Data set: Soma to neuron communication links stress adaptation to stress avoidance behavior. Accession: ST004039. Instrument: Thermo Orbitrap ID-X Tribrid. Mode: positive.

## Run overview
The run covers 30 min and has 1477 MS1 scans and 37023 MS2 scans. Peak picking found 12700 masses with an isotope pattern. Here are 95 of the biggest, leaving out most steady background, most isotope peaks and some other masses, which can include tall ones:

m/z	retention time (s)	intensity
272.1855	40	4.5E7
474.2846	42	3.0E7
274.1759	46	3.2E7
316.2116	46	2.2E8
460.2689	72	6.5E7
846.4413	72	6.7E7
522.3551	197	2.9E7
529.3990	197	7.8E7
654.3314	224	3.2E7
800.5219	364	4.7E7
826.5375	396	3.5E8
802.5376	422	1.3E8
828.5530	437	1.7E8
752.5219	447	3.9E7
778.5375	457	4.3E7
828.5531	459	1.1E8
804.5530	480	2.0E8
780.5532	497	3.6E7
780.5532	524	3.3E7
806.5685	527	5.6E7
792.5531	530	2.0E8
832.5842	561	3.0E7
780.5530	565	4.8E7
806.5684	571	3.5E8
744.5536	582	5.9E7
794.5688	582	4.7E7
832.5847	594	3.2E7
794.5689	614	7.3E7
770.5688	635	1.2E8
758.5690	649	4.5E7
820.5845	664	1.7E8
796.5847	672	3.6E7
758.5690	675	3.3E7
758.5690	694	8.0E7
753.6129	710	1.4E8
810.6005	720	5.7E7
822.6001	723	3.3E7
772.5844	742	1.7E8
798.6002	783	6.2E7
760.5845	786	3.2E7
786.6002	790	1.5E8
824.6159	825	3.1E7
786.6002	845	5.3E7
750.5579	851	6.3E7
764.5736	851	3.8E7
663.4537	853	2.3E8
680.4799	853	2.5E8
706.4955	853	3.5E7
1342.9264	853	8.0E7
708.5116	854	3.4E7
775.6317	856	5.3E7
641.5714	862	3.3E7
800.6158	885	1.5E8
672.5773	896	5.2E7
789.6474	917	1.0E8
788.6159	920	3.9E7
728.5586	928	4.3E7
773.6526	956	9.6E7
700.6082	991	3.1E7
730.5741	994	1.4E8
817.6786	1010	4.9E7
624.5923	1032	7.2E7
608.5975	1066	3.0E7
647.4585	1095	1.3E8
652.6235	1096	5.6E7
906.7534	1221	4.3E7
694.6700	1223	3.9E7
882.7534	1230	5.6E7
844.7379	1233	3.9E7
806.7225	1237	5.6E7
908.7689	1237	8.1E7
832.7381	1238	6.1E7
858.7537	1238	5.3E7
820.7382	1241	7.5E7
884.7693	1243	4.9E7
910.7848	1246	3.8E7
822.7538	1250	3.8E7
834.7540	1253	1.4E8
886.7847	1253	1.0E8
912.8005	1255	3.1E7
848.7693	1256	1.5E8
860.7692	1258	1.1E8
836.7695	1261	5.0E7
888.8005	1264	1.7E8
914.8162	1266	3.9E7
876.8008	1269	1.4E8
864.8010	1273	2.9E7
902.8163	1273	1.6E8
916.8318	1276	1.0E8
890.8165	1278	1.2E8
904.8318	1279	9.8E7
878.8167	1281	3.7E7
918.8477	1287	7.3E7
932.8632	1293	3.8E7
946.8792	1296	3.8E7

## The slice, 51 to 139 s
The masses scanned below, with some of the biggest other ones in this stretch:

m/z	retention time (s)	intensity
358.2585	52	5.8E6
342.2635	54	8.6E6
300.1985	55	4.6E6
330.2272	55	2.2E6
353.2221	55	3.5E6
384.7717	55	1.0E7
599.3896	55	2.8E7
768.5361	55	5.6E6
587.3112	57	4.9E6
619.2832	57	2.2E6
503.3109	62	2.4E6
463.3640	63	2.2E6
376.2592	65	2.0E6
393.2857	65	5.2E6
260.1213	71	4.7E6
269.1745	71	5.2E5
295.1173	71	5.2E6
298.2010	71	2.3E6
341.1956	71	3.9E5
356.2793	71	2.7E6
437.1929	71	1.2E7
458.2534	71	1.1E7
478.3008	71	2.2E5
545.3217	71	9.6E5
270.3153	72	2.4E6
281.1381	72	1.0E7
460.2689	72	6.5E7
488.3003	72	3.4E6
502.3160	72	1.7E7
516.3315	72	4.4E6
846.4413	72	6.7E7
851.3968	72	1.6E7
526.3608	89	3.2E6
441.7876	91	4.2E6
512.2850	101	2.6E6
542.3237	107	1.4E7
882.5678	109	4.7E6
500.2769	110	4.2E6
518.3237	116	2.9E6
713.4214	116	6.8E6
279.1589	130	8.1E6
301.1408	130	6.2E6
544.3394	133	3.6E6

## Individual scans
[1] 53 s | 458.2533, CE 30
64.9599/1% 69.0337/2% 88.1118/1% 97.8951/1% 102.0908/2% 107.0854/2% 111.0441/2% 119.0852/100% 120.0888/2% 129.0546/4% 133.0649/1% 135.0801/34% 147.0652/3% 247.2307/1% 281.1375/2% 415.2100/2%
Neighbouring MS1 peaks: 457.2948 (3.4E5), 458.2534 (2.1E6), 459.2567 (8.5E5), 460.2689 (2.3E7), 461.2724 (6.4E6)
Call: Candidate ion formulas, none certain: C26H36NO6+, score 0.88. If C26H36NO6+: peaks explained: 135.0801 C9H11O+, 119.0852 C9H11+.

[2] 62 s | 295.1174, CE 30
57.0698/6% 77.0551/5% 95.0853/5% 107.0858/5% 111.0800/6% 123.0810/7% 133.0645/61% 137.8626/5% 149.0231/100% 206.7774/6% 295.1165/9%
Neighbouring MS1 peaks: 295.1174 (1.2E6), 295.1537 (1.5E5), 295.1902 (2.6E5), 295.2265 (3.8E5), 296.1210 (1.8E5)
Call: Ion formula probably C15H19O6+.
Peak formulas, by exact mass: m/z 57.0698 C4H9+; m/z 95.0853 C7H11+; m/z 107.0858 C8H11+; m/z 111.0800 C7H11O+; m/z 123.0810 C8H11O+; m/z 133.0645 C9H9O+; m/z 149.0231 C8H5O3+; m/z 295.1165 C15H19O6+ precursor

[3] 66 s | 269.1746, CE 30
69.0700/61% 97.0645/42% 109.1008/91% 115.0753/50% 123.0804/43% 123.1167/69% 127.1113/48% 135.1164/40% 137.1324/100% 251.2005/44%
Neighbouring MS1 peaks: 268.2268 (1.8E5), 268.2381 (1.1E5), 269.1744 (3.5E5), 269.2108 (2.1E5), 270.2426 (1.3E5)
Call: Ion formula probably C15H25O4+.
Peak formulas, by exact mass: m/z 69.0700 C5H9+; m/z 97.0645 C6H9O+; m/z 109.1008 C8H13+; m/z 115.0753 C6H11O2+; m/z 123.0804 C8H11O+; m/z 123.1167 C9H15+; m/z 127.1113 C8H15O+; m/z 135.1164 C10H15+; m/z 137.1324 C10H17+

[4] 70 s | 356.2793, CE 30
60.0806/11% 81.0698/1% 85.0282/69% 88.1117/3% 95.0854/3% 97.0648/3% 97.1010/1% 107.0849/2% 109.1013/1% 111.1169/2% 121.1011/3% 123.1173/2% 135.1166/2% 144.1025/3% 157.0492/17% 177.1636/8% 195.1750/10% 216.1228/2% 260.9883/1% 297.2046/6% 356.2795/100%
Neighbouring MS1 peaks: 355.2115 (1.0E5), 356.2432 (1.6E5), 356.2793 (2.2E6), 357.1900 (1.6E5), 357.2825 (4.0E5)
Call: Level 3: CAR 13:1 | C20H37NO4 | [M+H]+. The chain is known only by its carbons and double bonds.
Peak formulas, by exact mass: m/z 60.0806 C3H10N+; m/z 85.0282 C4H5O2+; m/z 88.1117 C5H14N+; m/z 95.0854 C7H11+; m/z 97.0648 C6H9O+; m/z 121.1011 C9H13+; m/z 144.1025 C7H14NO2+; m/z 157.0492 C7H9O4+; m/z 177.1636 C13H21+; m/z 297.2046 C17H29O4+ (C3H9N lost); m/z 356.2795 C20H38NO4+ precursor

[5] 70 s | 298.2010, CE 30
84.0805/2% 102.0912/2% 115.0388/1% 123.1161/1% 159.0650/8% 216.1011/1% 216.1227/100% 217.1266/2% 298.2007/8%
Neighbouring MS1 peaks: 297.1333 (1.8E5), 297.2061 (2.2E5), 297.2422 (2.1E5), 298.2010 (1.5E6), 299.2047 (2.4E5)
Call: Ion formula C16H28NO4+; adduct and structure open.
Peak formulas, by exact mass: m/z 159.0650 C7H11O4+; m/z 216.1227 C10H18NO4+ (C6H10 lost); m/z 298.2007 C16H28NO4+ precursor

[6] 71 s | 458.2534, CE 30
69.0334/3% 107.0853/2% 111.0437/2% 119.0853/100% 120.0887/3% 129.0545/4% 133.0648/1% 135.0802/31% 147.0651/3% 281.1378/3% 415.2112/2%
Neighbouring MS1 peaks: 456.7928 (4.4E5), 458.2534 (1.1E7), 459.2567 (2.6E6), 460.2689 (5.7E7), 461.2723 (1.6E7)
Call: Level 4: C26H36NO6+.
Peak formulas, by exact mass: m/z 119.0853 C9H11+; m/z 129.0545 C6H9O3+; m/z 135.0802 C9H11O+

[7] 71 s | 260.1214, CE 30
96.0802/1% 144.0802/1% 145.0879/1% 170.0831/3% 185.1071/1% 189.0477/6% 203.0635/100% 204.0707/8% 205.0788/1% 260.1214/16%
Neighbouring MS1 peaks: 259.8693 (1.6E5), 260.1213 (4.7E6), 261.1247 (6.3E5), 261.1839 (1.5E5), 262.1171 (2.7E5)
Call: Best formula C14H17N3S as [M+H]+; not identified further.
Peak formulas, by exact mass: m/z 189.0477 C10H9N2S+ (C4H9N lost); m/z 203.0635 C11H11N2S+ (C3H7N lost); m/z 260.1214 C14H18N3S+ precursor

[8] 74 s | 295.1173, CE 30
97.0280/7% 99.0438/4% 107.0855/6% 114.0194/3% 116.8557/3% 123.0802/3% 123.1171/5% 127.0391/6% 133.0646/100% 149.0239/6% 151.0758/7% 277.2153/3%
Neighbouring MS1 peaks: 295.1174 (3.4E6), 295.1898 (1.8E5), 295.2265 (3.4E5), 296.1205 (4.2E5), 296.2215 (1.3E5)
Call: Ion formula C15H19O6+; adduct and structure open.
Peak formulas, by exact mass: m/z 97.0280 C5H5O2+; m/z 107.0855 C8H11+; m/z 123.1171 C9H15+; m/z 127.0391 C6H7O3+; m/z 133.0646 C9H9O+; m/z 149.0239 C8H5O3+; m/z 151.0758 C9H11O2+

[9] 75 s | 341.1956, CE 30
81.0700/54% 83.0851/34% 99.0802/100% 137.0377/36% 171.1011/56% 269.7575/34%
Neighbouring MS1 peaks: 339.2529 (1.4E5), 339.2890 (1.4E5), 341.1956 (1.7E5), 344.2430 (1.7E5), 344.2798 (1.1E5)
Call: Ion formula probably C18H29O6+.
Peak formulas, by exact mass: m/z 81.0700 C6H9+; m/z 83.0851 C6H11+; m/z 99.0802 C6H11O+; m/z 171.1011 C9H15O3+

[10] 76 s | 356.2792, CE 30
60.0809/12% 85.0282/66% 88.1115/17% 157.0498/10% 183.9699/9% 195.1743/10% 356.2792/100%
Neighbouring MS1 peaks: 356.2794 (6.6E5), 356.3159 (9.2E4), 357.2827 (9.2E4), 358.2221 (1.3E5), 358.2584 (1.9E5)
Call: Ion formula C20H38NO4+; adduct and structure open. Likely class: Fatty Acyls.
Peak formulas, by exact mass: m/z 60.0809 C3H10N+; m/z 85.0282 C4H5O2+; m/z 88.1115 C5H14N+; m/z 157.0498 C7H9O4+; m/z 195.1743 C13H23O+; m/z 356.2792 C20H38NO4+ precursor

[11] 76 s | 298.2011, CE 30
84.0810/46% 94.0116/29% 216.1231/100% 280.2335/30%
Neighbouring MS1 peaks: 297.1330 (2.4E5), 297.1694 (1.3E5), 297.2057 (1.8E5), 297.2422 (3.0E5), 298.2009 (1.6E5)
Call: Likely formula C16H27NO4 ([M+H]+, ion C16H28NO4+).
Peak formulas, by exact mass: m/z 84.0810 C5H10N+; m/z 216.1231 C10H18NO4+ (C6H10 lost)

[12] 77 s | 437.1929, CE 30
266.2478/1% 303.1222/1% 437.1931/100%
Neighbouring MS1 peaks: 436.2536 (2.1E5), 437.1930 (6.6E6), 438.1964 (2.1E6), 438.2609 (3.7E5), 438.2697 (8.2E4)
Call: Ion formula probably C24H30NaO6+. A better scan would help confirm this.
Peak formulas, by exact mass: m/z 303.1222 C17H19O5+; m/z 437.1931 C24H30NaO6+ precursor

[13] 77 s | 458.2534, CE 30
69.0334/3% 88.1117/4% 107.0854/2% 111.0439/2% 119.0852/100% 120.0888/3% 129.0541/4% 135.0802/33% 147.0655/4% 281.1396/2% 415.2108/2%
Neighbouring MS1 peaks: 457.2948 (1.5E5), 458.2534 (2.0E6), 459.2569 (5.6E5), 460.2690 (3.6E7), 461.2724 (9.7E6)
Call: Formula only (level 4): ion C26H36NO6+; adduct uncertain.
Peak formulas, by exact mass: m/z 119.0852 C9H11+; m/z 135.0802 C9H11O+; m/z 147.0655 C6H11O4+

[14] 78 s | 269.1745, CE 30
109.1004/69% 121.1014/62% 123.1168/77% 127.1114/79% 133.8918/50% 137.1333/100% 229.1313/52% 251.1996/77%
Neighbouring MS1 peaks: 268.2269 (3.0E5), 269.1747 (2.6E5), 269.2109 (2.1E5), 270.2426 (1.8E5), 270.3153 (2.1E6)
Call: Ion formula C15H25O4+; adduct and structure open. A better scan would help confirm this. The spectrum may be mixed.
Peak formulas, by exact mass: m/z 109.1004 C8H13+; m/z 121.1014 C9H13+; m/z 123.1168 C9H15+; m/z 127.1114 C8H15O+

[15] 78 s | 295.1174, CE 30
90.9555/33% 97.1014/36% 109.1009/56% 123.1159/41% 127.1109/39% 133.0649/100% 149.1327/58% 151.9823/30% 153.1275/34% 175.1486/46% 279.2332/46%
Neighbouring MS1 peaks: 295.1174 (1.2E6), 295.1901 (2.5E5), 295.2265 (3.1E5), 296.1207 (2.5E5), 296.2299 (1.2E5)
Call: Ion formula C15H19O6+; adduct and structure open. A better scan would help confirm this.
Peak formulas, by exact mass: m/z 97.1014 C7H13+; m/z 109.1009 C8H13+; m/z 123.1159 C9H15+; m/z 127.1109 C8H15O+; m/z 133.0649 C9H9O+; m/z 149.1327 C11H17+

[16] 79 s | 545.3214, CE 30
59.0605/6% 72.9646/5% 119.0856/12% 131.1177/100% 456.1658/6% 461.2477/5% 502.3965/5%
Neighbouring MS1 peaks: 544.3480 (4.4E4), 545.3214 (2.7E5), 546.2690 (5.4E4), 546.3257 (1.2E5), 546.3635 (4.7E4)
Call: Candidate ion formulas, none certain: C30H45N2O7+, score 0.44. Fragments with one fitting formula: 131.1177 C6H15N2O+, 119.0856 C9H11+, 59.0605 C2H7N2+.

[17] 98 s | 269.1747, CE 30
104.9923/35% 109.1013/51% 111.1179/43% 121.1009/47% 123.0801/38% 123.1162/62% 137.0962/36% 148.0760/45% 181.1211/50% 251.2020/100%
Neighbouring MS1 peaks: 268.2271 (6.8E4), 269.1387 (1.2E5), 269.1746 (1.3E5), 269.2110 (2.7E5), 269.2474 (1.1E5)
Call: Ion formula probably C15H25O4+. A better scan would help confirm this. The spectrum may be mixed.
Peak formulas, by exact mass: m/z 109.1013 C8H13+; m/z 121.1009 C9H13+; m/z 123.0801 C8H11O+; m/z 123.1162 C9H15+; m/z 137.0962 C9H13O+; m/z 181.1211 C11H17O2+ (C4H8O2 lost)

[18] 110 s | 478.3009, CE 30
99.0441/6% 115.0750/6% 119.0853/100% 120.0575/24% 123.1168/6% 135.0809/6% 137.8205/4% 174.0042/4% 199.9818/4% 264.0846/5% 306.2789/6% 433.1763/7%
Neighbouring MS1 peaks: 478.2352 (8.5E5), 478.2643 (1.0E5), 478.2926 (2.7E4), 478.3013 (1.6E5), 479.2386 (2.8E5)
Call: Fragments with one fitting formula: 123.1168 C9H15+, 119.0853 C9H11+, 115.0750 C6H11O2+, 99.0441 C5H7O2+. The spectrum may be mixed.

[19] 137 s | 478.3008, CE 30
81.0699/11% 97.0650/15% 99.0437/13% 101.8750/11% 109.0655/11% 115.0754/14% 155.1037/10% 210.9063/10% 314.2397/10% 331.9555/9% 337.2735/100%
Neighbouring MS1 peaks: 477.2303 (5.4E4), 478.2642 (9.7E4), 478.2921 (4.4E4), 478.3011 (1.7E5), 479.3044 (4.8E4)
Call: Fragments with one fitting formula: 115.0754 C6H11O2+, 99.0437 C5H7O2+, 97.0650 C6H9O+, 81.0699 C6H9+.

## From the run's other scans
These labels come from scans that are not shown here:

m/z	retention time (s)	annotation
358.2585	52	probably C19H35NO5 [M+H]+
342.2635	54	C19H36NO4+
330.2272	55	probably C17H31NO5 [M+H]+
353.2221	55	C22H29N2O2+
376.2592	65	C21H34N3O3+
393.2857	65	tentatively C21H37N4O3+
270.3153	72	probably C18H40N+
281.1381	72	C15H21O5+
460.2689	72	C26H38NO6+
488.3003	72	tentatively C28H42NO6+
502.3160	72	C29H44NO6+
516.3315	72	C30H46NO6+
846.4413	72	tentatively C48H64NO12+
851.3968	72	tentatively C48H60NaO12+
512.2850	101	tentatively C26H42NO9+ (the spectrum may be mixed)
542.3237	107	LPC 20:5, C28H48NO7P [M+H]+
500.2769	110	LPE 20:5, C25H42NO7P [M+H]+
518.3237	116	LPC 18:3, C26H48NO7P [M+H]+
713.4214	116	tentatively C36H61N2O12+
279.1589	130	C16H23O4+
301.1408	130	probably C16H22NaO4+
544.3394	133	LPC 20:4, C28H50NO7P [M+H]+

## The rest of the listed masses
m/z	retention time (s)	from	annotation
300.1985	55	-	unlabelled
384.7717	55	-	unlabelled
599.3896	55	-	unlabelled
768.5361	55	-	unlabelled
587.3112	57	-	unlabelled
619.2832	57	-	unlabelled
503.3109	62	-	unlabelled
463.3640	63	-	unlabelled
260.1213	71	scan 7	probably C14H17N3S [M+H]+
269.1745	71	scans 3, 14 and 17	tentatively C15H25O4+
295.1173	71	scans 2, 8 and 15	tentatively C15H19O6+
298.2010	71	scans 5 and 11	probably C16H27NO4 [M+H]+
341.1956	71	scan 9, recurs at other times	tentatively C18H29O6+ (perhaps background, or a peak's tail)
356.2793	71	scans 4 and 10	CAR 13:1, C20H37NO4 [M+H]+
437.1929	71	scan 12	tentatively C24H30NaO6+
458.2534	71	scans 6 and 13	C26H36NO6+
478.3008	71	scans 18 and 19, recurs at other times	unlabelled (perhaps background, or a peak's tail)
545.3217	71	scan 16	unlabelled
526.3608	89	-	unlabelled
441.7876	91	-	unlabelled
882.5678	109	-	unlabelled